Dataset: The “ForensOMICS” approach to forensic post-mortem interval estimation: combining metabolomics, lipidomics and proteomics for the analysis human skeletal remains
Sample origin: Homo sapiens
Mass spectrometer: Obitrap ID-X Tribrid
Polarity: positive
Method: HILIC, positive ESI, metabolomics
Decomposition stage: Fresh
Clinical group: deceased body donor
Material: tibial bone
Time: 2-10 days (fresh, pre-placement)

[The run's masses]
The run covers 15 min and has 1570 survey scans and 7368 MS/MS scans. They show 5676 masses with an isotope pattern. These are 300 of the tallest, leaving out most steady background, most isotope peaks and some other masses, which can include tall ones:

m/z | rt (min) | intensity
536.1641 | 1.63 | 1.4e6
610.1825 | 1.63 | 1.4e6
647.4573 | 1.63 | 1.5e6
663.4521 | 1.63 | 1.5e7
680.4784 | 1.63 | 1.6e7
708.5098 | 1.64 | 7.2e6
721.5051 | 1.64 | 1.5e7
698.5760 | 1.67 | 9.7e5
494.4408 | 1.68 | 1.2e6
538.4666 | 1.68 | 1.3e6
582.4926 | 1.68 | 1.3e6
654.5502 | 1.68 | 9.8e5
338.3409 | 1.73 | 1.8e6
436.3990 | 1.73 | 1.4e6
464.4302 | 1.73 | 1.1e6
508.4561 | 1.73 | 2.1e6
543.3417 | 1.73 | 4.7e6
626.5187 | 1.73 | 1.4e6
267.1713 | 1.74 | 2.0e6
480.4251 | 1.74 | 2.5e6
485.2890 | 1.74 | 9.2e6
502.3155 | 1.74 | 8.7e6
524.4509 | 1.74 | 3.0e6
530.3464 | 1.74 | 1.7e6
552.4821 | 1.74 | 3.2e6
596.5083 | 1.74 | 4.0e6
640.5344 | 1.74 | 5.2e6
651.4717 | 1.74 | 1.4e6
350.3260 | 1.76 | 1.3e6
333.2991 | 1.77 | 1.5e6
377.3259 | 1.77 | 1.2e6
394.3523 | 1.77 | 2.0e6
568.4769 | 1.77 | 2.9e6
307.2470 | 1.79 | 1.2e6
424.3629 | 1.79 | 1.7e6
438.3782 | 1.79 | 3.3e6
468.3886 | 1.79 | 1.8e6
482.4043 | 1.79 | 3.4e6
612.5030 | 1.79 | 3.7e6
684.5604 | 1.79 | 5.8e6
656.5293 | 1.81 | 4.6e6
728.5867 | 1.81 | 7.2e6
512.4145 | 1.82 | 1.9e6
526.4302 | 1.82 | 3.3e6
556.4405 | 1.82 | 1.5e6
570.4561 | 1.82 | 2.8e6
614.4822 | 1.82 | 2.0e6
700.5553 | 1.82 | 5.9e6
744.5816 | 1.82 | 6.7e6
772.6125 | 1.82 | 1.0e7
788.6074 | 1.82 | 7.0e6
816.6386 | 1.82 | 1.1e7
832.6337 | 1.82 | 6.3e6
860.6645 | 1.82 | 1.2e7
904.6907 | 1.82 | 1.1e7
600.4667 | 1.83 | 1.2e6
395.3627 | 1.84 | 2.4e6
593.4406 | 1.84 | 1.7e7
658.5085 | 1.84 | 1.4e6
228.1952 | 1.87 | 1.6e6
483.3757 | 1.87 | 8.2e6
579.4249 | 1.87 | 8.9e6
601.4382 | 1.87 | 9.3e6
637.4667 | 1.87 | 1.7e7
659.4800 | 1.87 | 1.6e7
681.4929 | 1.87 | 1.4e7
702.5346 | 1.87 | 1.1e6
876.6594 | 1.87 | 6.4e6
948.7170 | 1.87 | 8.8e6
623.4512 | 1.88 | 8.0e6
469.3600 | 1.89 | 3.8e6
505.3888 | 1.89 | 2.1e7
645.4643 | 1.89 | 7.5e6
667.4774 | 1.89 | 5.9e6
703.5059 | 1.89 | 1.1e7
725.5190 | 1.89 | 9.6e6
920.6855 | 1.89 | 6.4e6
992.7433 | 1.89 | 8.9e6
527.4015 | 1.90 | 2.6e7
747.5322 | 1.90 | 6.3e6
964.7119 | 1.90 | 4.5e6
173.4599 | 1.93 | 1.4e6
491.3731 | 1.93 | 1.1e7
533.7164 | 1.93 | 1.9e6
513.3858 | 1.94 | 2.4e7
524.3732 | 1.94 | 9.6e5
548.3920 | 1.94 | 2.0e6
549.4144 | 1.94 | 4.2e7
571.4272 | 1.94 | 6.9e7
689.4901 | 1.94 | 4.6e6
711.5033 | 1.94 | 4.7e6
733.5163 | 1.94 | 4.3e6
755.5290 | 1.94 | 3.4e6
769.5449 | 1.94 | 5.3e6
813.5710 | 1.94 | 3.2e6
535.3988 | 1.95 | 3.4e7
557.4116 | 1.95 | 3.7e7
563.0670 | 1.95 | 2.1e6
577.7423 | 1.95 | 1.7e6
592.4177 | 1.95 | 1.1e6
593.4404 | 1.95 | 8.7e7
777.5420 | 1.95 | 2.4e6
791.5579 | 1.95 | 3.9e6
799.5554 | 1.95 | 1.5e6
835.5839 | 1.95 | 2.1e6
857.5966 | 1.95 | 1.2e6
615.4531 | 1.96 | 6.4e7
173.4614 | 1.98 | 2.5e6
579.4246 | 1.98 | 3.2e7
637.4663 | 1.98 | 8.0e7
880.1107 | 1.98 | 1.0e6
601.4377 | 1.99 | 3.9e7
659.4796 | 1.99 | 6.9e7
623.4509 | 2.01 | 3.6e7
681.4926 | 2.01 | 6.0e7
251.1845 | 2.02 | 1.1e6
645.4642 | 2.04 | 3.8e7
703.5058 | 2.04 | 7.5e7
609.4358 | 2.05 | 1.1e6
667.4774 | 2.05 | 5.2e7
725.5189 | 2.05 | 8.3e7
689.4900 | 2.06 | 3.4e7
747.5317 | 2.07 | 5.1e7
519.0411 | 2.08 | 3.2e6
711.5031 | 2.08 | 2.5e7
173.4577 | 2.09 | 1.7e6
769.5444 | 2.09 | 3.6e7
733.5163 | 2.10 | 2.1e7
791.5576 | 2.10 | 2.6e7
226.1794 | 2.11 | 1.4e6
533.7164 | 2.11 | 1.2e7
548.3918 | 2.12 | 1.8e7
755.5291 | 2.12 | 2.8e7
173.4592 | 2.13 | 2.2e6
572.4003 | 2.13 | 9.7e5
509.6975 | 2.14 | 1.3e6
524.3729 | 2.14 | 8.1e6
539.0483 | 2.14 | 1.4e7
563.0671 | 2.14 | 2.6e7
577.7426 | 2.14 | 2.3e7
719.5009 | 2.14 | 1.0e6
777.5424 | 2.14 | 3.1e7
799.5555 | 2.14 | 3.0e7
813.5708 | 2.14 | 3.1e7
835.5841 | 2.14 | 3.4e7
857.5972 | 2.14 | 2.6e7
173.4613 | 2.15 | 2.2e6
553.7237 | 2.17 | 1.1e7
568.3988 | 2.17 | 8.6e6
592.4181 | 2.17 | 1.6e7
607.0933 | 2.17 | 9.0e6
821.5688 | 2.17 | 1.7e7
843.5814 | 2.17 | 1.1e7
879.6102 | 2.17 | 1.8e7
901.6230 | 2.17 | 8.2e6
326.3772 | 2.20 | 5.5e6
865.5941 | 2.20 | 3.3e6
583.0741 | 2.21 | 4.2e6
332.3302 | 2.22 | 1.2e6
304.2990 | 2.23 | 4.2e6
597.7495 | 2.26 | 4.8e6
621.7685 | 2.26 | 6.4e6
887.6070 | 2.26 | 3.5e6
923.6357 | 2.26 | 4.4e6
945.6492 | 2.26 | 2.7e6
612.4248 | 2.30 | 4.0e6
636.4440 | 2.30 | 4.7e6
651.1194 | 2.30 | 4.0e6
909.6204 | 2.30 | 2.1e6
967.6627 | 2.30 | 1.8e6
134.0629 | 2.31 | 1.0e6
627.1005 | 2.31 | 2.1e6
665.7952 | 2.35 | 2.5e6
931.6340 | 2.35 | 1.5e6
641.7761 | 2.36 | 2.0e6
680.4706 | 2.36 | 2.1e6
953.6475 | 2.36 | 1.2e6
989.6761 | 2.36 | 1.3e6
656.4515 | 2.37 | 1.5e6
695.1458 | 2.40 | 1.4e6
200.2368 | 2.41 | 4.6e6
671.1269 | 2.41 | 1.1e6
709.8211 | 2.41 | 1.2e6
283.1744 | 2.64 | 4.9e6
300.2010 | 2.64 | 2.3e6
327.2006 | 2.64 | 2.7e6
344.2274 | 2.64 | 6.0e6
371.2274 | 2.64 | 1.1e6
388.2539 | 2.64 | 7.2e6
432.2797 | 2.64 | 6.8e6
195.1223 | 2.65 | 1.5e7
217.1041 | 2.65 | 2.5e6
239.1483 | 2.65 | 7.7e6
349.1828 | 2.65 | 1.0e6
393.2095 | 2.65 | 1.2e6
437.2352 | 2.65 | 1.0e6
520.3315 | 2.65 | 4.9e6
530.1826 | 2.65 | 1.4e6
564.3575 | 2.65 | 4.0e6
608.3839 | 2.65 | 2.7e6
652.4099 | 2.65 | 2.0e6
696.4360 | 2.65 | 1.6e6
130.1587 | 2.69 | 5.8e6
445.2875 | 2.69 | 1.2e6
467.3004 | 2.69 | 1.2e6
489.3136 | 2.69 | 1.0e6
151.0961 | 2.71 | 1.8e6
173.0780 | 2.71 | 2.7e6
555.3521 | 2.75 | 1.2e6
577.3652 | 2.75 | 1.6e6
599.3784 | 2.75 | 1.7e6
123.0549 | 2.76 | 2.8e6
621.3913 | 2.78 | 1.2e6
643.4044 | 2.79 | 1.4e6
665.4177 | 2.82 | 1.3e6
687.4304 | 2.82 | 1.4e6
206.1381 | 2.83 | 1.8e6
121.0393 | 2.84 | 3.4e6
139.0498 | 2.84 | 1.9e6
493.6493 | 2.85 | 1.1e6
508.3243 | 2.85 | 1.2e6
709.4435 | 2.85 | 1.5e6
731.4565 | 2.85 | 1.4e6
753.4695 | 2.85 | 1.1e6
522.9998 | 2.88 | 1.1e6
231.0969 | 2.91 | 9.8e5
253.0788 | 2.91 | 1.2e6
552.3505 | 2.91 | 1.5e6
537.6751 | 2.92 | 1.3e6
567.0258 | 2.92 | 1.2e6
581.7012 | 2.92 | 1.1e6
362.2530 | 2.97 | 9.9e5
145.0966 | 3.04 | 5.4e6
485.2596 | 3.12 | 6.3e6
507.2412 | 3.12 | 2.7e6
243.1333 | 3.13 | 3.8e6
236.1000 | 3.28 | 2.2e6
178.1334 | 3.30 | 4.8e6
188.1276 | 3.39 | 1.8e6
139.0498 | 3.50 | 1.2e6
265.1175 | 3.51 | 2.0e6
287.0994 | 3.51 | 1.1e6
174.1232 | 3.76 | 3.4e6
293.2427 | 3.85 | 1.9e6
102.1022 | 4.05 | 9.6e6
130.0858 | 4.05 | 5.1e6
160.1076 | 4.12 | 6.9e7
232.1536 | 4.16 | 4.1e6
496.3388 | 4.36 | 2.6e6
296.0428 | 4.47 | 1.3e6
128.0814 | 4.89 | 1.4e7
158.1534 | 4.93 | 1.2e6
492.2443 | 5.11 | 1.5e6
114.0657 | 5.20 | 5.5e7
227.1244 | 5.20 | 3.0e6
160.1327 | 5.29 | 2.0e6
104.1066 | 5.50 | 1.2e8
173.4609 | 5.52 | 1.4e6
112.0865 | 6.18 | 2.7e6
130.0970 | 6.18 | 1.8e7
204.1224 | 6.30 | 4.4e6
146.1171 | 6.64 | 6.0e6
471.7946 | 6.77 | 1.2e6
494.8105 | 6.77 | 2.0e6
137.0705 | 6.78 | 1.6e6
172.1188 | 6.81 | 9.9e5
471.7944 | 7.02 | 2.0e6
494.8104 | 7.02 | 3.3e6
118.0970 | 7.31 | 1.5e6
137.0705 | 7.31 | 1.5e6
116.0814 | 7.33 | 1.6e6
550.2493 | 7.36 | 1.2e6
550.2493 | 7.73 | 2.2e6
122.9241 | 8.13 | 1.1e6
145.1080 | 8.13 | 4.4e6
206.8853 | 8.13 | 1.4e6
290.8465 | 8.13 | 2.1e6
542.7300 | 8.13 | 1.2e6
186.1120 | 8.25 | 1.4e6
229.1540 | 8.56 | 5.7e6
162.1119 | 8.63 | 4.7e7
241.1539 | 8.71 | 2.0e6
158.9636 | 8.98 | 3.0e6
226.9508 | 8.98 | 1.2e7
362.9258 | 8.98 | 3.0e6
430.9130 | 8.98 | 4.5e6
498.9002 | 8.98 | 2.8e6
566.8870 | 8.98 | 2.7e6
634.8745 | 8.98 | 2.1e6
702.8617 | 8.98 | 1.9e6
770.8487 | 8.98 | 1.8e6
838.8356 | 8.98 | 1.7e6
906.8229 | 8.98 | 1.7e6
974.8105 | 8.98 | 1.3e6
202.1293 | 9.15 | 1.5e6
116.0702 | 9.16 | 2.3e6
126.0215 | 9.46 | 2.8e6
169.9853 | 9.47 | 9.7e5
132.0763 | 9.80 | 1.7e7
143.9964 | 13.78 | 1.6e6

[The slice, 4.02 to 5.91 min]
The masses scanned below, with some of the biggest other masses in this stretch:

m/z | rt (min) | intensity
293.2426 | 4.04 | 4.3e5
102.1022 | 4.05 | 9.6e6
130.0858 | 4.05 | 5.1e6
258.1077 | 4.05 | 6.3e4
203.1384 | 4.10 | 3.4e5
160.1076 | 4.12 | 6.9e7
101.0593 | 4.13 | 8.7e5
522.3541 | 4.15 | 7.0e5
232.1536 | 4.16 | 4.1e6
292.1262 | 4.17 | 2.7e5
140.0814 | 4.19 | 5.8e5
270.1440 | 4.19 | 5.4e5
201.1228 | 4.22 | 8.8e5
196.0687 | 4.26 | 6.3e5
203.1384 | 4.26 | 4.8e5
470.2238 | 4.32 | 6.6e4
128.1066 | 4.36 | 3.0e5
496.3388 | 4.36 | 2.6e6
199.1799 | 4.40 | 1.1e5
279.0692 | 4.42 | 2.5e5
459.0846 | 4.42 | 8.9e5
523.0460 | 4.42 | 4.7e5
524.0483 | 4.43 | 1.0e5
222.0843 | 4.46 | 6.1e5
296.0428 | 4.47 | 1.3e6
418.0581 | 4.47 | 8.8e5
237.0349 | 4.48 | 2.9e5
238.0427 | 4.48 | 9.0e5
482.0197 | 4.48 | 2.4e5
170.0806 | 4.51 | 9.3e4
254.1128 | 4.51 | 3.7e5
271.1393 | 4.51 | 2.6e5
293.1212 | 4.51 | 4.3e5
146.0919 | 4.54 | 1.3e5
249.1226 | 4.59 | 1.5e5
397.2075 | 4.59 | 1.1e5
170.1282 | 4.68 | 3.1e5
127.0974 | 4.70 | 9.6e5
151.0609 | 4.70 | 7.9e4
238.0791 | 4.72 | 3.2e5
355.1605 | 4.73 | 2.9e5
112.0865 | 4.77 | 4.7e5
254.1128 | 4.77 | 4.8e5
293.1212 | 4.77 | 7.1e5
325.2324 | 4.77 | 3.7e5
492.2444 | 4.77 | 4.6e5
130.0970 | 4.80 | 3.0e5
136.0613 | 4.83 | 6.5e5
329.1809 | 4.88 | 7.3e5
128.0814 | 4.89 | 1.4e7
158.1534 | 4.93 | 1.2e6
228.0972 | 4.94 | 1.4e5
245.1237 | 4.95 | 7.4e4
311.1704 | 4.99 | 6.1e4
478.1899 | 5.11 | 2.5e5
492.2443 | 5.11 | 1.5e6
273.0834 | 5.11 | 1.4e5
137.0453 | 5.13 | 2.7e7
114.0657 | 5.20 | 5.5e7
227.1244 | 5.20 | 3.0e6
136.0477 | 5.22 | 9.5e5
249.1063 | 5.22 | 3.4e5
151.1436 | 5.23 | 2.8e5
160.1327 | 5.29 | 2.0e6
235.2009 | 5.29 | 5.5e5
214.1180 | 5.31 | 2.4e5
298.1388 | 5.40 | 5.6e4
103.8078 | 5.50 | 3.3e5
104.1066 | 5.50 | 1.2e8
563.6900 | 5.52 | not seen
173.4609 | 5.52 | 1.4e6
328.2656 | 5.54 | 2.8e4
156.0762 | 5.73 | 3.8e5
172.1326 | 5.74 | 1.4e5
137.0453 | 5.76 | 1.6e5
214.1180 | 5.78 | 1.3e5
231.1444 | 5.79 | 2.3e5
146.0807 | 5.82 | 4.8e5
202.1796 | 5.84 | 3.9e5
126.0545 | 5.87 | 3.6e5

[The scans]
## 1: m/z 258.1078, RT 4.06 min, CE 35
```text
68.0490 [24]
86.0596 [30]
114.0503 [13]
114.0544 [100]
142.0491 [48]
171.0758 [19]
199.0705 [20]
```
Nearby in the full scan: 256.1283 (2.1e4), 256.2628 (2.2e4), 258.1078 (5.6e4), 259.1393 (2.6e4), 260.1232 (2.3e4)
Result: Best ion formula, uncertain: C10H16N3O5+. Estimated probability 0.74.

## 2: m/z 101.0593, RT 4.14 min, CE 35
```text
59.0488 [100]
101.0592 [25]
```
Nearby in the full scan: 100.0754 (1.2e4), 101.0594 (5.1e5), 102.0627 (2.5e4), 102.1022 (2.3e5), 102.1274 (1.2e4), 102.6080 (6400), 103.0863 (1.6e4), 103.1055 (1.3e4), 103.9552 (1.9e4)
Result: Composition C5H9O2+; not identified further. May be an in-source fragment. Estimated probability 0.98.

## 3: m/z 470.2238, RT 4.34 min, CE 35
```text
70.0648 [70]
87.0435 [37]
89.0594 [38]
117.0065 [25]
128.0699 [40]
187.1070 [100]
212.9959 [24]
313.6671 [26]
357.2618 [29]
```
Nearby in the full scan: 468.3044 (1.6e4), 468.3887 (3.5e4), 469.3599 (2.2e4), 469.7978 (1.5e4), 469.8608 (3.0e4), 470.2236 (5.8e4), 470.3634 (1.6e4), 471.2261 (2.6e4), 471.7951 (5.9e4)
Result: Not annotated. The spectrum may be mixed.

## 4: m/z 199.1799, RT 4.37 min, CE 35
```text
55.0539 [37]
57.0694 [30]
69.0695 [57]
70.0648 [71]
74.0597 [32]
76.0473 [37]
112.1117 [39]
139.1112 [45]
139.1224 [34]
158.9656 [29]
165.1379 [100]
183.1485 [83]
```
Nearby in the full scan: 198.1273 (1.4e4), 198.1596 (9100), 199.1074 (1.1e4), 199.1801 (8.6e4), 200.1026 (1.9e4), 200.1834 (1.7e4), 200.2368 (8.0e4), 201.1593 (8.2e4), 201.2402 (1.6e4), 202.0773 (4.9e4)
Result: Best ion formula, uncertain: C11H23N2O+. Estimated probability 0.86.

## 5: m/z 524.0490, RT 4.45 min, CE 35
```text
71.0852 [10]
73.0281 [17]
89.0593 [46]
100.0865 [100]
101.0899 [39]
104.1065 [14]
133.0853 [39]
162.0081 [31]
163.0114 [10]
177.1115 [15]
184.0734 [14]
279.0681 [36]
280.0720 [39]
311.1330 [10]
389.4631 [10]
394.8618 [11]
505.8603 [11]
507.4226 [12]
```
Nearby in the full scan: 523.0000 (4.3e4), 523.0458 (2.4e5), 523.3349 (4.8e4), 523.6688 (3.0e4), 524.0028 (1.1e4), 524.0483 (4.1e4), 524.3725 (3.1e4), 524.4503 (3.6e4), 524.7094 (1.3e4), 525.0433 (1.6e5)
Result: No confident match or formula. The spectrum may be mixed.

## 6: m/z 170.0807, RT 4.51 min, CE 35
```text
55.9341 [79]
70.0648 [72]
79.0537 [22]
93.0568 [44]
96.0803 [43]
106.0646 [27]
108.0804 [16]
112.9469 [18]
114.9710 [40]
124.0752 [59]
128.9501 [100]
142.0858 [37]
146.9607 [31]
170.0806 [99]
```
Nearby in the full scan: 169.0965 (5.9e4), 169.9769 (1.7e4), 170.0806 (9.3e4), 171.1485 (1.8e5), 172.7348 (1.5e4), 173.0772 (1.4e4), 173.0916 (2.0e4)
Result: Neutral losses: CO to 142.0858, CH2O2 to 124.0752, CH2O2 + H2O to 106.0646, C2H2O3 to 96.0803. Best ion formula, uncertain: C8H12NO3+. Estimated probability 0.71.

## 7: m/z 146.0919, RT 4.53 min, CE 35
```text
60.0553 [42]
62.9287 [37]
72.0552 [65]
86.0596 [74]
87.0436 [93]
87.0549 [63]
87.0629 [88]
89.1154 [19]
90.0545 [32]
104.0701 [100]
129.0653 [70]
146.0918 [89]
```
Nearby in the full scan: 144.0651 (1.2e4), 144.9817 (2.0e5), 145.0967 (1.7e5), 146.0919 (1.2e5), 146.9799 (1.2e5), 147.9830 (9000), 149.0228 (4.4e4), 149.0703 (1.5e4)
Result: Ion C5H12N3O2+, likely [M+H]+ of C5H11N3O2; structure open. Estimated probability 0.99. Likely class: Carboxylic acids and derivatives.

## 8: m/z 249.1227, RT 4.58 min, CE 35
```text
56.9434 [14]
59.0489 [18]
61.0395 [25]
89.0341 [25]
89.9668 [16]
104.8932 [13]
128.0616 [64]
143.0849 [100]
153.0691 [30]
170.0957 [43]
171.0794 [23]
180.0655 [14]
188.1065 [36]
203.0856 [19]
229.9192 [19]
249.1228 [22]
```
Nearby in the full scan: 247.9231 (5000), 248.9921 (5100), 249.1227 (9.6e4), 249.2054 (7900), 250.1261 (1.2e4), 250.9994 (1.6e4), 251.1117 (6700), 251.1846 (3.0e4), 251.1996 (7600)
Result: Ion C13H17N2O3+, likely [M+H]+ of C13H16N2O3; structure open. Estimated probability 0.73.

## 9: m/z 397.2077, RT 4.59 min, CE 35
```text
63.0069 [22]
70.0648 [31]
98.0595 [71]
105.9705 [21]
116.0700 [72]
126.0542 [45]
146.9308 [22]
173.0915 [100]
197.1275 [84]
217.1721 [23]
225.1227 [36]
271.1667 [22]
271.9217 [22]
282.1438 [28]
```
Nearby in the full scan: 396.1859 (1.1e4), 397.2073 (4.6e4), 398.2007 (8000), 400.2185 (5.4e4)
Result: Ion C18H29N4O6+, likely [M+H]+ of C18H28N4O6; structure open. Estimated probability 0.94. Likely class: Polypeptides.
Ranked candidates for C18H28N4O6 [M+H]+:
- 0.20 CC(C)C(NC(=O)C1CCCN1C=O)C(=O)NCC(=O)N1CCCC1C(=O)O (in silico)
- 0.80 other

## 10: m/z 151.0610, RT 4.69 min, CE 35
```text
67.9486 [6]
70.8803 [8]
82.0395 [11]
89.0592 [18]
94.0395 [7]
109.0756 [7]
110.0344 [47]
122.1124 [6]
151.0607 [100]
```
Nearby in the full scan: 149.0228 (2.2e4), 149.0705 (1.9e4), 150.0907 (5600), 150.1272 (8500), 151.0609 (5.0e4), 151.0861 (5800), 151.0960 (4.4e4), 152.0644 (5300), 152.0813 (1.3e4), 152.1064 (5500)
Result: Composition C6H7N4O+; not identified further. Estimated probability 0.99.

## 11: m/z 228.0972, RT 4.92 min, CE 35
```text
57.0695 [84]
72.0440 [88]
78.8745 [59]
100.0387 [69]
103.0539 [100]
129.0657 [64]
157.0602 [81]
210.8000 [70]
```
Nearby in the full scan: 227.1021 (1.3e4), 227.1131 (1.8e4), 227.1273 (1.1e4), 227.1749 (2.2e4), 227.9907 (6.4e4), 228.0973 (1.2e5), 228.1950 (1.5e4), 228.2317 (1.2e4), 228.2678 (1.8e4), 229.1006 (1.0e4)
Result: Best ion formula, uncertain: C9H14N3O4+. Estimated probability 0.69.

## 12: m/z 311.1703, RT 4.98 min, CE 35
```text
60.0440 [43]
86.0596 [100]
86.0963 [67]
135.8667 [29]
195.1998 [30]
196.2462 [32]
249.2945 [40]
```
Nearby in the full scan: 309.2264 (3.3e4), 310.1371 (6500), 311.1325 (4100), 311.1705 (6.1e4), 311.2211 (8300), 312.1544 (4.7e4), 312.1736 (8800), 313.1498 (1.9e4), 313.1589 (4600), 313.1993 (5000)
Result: Composition C14H23N4O4+; not identified further. Another ion of the same compound would help confirm this. Estimated probability 0.94.

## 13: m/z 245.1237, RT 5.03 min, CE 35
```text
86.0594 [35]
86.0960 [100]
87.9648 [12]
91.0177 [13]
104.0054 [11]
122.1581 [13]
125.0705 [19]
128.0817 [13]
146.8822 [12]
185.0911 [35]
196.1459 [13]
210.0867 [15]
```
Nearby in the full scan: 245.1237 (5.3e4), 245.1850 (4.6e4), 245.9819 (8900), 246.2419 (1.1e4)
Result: Neutral losses: H2O + NH3 to 210.0867. Best ion formula, uncertain: C9H17N4O4+. Estimated probability 0.80.

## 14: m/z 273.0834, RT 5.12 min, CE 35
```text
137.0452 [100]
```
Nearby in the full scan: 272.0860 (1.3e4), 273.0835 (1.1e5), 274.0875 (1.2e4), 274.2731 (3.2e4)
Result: Composition C10H9N8O2+; not identified further. Estimated probability 0.98. Likely class: Imidazopyrimidines.

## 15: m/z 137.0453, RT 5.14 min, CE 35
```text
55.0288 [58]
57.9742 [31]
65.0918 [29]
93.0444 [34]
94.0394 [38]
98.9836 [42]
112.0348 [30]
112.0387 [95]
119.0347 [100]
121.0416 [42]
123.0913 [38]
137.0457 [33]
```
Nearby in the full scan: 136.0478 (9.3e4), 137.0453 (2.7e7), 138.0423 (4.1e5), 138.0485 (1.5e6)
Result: Neutral losses: H2O to 119.0347, HNCO to 94.0394. [M+H]+ of C5H4N4O; best candidate, uncertain: Allopurinol, Oc1ncnc2n[nH]cc12.

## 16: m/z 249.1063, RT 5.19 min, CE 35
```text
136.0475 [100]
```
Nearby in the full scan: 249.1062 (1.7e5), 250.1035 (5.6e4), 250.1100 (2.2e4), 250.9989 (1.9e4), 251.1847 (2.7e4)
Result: Composition C8H14N6NaO2+; not identified further. Another ion of the same compound would help confirm this. Estimated probability 0.97.

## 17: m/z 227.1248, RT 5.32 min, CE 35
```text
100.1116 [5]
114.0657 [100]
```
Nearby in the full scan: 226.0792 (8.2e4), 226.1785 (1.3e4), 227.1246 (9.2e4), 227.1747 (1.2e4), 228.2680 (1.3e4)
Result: Composition C8H15N6O2+; not identified further. Estimated probability 0.99.

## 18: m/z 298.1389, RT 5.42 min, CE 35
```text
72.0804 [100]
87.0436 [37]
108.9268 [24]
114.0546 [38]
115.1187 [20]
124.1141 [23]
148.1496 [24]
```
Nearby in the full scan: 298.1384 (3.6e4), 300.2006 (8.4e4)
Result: Best ion formula, uncertain: C13H20N3O5+. Estimated probability 0.56.

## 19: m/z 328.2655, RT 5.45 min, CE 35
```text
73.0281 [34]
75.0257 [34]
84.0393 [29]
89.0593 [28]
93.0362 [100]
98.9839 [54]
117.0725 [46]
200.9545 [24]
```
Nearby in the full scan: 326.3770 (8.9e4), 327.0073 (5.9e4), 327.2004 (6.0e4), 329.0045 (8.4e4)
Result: Not annotated.

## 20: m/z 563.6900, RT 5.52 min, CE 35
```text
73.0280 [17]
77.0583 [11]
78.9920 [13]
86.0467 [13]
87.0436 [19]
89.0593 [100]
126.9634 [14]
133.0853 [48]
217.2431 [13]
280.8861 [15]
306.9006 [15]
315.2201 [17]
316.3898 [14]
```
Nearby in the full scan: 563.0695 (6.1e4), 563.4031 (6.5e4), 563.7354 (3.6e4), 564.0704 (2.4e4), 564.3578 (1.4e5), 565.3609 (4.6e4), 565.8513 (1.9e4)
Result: Not annotated.

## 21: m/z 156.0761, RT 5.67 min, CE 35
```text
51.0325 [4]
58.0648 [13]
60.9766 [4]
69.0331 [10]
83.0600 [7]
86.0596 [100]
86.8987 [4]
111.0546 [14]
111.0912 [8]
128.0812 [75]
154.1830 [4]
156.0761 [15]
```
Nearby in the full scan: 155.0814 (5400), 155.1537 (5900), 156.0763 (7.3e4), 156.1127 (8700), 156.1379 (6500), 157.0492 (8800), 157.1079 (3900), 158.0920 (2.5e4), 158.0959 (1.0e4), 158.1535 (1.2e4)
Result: Composition C6H10N3O2+; not identified further. Estimated probability 1.00.

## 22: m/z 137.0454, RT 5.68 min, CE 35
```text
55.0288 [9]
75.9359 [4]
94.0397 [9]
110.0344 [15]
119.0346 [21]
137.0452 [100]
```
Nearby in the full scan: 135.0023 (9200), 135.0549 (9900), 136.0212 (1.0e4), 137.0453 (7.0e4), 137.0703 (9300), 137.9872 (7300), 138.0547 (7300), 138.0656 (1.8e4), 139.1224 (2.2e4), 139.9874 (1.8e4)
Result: Ion C5H5N4O+, likely [M+H]+ of C5H4N4O; structure open. Estimated probability 0.92.
Ranked candidates for C5H4N4O [M+H]+:
- 0.41 Hypoxanthine, Oc1ncnc2nc[nH]c12
- 0.13 Allopurinol, Oc1ncnc2n[nH]cc12
- 0.46 other

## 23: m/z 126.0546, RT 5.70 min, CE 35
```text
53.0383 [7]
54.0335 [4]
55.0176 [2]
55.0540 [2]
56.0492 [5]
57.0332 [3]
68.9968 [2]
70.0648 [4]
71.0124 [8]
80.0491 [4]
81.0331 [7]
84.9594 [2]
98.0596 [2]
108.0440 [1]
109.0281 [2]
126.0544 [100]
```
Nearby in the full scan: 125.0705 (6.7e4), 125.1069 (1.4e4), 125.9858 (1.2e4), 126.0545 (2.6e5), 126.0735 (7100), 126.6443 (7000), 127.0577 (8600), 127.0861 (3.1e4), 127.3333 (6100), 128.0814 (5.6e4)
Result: Composition C6H8NO2+; not identified further. Estimated probability 1.00.

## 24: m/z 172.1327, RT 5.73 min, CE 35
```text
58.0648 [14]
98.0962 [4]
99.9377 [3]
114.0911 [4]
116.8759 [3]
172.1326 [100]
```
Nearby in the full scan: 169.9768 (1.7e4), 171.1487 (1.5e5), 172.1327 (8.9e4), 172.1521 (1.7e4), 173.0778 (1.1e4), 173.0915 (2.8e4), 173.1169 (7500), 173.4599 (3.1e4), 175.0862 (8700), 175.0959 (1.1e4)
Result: Composition C9H18NO2+; not identified further. Estimated probability 1.00.

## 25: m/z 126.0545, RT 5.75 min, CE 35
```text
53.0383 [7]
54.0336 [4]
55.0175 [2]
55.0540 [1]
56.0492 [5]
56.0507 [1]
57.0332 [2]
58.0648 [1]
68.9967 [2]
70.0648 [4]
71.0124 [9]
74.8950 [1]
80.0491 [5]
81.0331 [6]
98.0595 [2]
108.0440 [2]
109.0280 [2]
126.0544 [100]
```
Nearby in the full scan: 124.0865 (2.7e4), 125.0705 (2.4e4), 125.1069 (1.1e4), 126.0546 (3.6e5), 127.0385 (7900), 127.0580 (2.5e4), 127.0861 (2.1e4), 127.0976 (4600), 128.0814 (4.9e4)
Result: Composition C6H8NO2+; not identified further. Estimated probability 1.00.

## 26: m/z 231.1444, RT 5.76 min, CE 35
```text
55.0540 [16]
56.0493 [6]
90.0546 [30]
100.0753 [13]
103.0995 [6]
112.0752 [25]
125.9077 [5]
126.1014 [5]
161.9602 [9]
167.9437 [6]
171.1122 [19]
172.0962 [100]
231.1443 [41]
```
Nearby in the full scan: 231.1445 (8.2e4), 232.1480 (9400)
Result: Ion C9H19N4O3+, likely [M+H]+ of C9H18N4O3; structure open. Estimated probability 0.98. Likely class: Carboxylic acids and derivatives.
Ranked candidates for C9H18N4O3 [M+H]+:
- 0.09 COC(=O)CNC(=O)CCCCN=C(N)N (in silico)
- 0.08 NC(N)=NCCCCC(=O)NCCC(=O)O (in silico)
- 0.83 other

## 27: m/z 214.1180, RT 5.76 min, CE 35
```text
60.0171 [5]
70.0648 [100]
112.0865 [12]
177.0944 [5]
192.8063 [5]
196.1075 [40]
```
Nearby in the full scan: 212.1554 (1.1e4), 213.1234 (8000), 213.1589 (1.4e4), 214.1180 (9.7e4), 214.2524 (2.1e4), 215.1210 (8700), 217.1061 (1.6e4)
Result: Composition C9H16N3O3+; not identified further. Estimated probability 0.99.

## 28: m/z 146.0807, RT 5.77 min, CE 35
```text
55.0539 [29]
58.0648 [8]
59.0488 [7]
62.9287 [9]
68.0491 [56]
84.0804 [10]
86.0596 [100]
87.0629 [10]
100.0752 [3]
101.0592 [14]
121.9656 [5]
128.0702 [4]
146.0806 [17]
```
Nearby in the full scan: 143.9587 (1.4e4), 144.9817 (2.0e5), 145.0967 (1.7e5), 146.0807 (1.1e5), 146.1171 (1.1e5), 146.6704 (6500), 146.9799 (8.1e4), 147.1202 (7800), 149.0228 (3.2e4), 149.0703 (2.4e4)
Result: Ion C6H12NO3+, likely [M+H]+ of C6H11NO3; structure open. Estimated probability 0.98.
Ranked candidates for C6H11NO3 [M+H]+:
- 0.43 COC(=O)C1CC(O)CN1
- 0.57 other

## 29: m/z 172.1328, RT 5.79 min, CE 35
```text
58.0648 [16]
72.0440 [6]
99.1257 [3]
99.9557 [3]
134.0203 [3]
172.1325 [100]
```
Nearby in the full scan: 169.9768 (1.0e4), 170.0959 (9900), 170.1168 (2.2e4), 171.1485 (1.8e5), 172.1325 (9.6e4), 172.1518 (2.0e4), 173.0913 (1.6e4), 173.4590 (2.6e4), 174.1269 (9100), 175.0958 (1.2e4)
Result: Composition C9H18NO2+; not identified further. Estimated probability 0.99.

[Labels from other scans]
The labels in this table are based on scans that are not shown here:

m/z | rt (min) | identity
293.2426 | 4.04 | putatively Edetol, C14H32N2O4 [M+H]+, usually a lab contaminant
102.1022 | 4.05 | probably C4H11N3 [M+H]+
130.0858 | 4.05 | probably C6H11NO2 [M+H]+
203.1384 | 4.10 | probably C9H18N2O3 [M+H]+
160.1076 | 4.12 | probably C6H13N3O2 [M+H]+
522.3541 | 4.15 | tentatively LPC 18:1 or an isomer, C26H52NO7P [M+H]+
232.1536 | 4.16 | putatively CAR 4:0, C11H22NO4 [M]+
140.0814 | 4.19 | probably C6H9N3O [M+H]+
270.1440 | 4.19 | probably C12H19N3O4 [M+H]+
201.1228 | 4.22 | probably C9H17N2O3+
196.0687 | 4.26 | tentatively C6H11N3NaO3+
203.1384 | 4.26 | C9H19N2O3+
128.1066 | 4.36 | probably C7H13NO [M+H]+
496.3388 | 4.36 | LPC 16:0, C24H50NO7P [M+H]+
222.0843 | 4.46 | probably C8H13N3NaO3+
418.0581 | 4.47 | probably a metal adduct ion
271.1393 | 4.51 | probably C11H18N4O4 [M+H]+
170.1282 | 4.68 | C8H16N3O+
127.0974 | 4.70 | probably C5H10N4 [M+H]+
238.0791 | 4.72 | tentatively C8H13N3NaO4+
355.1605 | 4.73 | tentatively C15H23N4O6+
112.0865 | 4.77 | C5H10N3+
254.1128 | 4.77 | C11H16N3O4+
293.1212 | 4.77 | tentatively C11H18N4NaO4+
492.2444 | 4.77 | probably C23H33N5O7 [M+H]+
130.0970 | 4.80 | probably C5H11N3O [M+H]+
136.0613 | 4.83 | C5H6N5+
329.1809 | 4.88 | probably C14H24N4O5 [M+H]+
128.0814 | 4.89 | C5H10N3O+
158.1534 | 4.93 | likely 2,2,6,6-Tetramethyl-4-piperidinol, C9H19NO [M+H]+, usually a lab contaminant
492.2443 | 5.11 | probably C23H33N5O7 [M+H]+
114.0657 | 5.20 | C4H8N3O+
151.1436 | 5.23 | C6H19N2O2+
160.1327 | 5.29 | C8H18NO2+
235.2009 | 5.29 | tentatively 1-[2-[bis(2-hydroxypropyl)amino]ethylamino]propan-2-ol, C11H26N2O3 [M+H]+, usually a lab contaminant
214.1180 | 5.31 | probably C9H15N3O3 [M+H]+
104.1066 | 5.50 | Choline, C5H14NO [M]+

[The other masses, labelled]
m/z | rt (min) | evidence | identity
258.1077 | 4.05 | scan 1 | tentatively C10H16N3O5+
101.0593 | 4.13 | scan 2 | probably C5H9O2+
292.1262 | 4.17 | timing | probably [M+Na]+ of the molecule that gives 270.1440 (C12H19N3O4)
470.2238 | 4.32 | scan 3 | no label
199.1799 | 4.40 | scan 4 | tentatively C11H23N2O+
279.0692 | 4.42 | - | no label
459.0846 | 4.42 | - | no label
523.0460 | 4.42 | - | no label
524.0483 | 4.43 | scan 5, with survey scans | probably an isotope peak of 523.0460
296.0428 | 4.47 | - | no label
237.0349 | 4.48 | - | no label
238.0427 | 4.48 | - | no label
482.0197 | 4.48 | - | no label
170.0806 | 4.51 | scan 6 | tentatively C8H12NO3+
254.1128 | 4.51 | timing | probably [M+H-NH3]+ of the molecule that gives 271.1393 (C11H18N4O4)
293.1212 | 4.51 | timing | probably [M+Na]+ of the molecule that gives 271.1393 (C11H18N4O4)
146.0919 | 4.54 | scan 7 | probably C5H11N3O2 [M+H]+
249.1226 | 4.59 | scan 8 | probably C13H16N2O3 [M+H]+
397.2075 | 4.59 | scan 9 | probably C18H28N4O6 [M+H]+
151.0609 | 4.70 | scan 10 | C6H7N4O+
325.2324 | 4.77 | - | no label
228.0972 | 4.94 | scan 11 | tentatively C9H14N3O4+
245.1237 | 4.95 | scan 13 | tentatively C9H17N4O4+
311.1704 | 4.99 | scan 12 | probably C14H23N4O4+
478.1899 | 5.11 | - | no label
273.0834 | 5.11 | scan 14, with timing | probably [2M+H]+ of the molecule that gives 137.0453 (tentatively Allopurinol)
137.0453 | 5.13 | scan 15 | tentatively Allopurinol, C5H4N4O [M+H]+
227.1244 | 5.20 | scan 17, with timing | probably [2M+H]+ of the molecule that gives 114.0657 (C4H7N3O)
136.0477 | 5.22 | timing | probably [M+Na]+ of the molecule that gives 114.0657 (C4H7N3O)
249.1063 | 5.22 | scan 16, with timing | probably [2M+Na]+ of the molecule that gives 114.0657 (C4H7N3O)
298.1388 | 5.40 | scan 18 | tentatively C13H20N3O5+
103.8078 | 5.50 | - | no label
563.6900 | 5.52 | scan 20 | no label
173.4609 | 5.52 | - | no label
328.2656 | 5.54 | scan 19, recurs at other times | no label (perhaps background, or a peak's tail)
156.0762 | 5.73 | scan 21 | C6H10N3O2+
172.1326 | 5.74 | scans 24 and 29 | C9H18NO2+
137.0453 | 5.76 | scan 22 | probably C5H4N4O [M+H]+
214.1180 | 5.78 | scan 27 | C9H16N3O3+
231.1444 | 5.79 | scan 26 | probably C9H18N4O3 [M+H]+
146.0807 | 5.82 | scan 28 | probably C6H11NO3 [M+H]+
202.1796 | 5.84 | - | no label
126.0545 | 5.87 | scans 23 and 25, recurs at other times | C6H8NO2+ (perhaps background, or a peak's tail)

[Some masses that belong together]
- At 4.19 min, 2 masses probably come from one molecule, C12H19N3O4: 270.1440 [M+H]+ and 292.1262 [M+Na]+.
- At 4.51 min, 3 masses probably come from one molecule, C11H18N4O4: 271.1393 [M+H]+, 293.1212 [M+Na]+ and 254.1128 [M+H-NH3]+.
- At 5.13 min, 2 masses probably come from one molecule, tentatively Allopurinol (C5H4N4O): 137.0453 [M+H]+ and 273.0834 [2M+H]+.
- At 5.20 min, 4 masses probably come from one molecule, C4H7N3O: 114.0657 [M+H]+, 136.0477 [M+Na]+, 227.1244 [2M+H]+ and 249.1063 [2M+Na]+.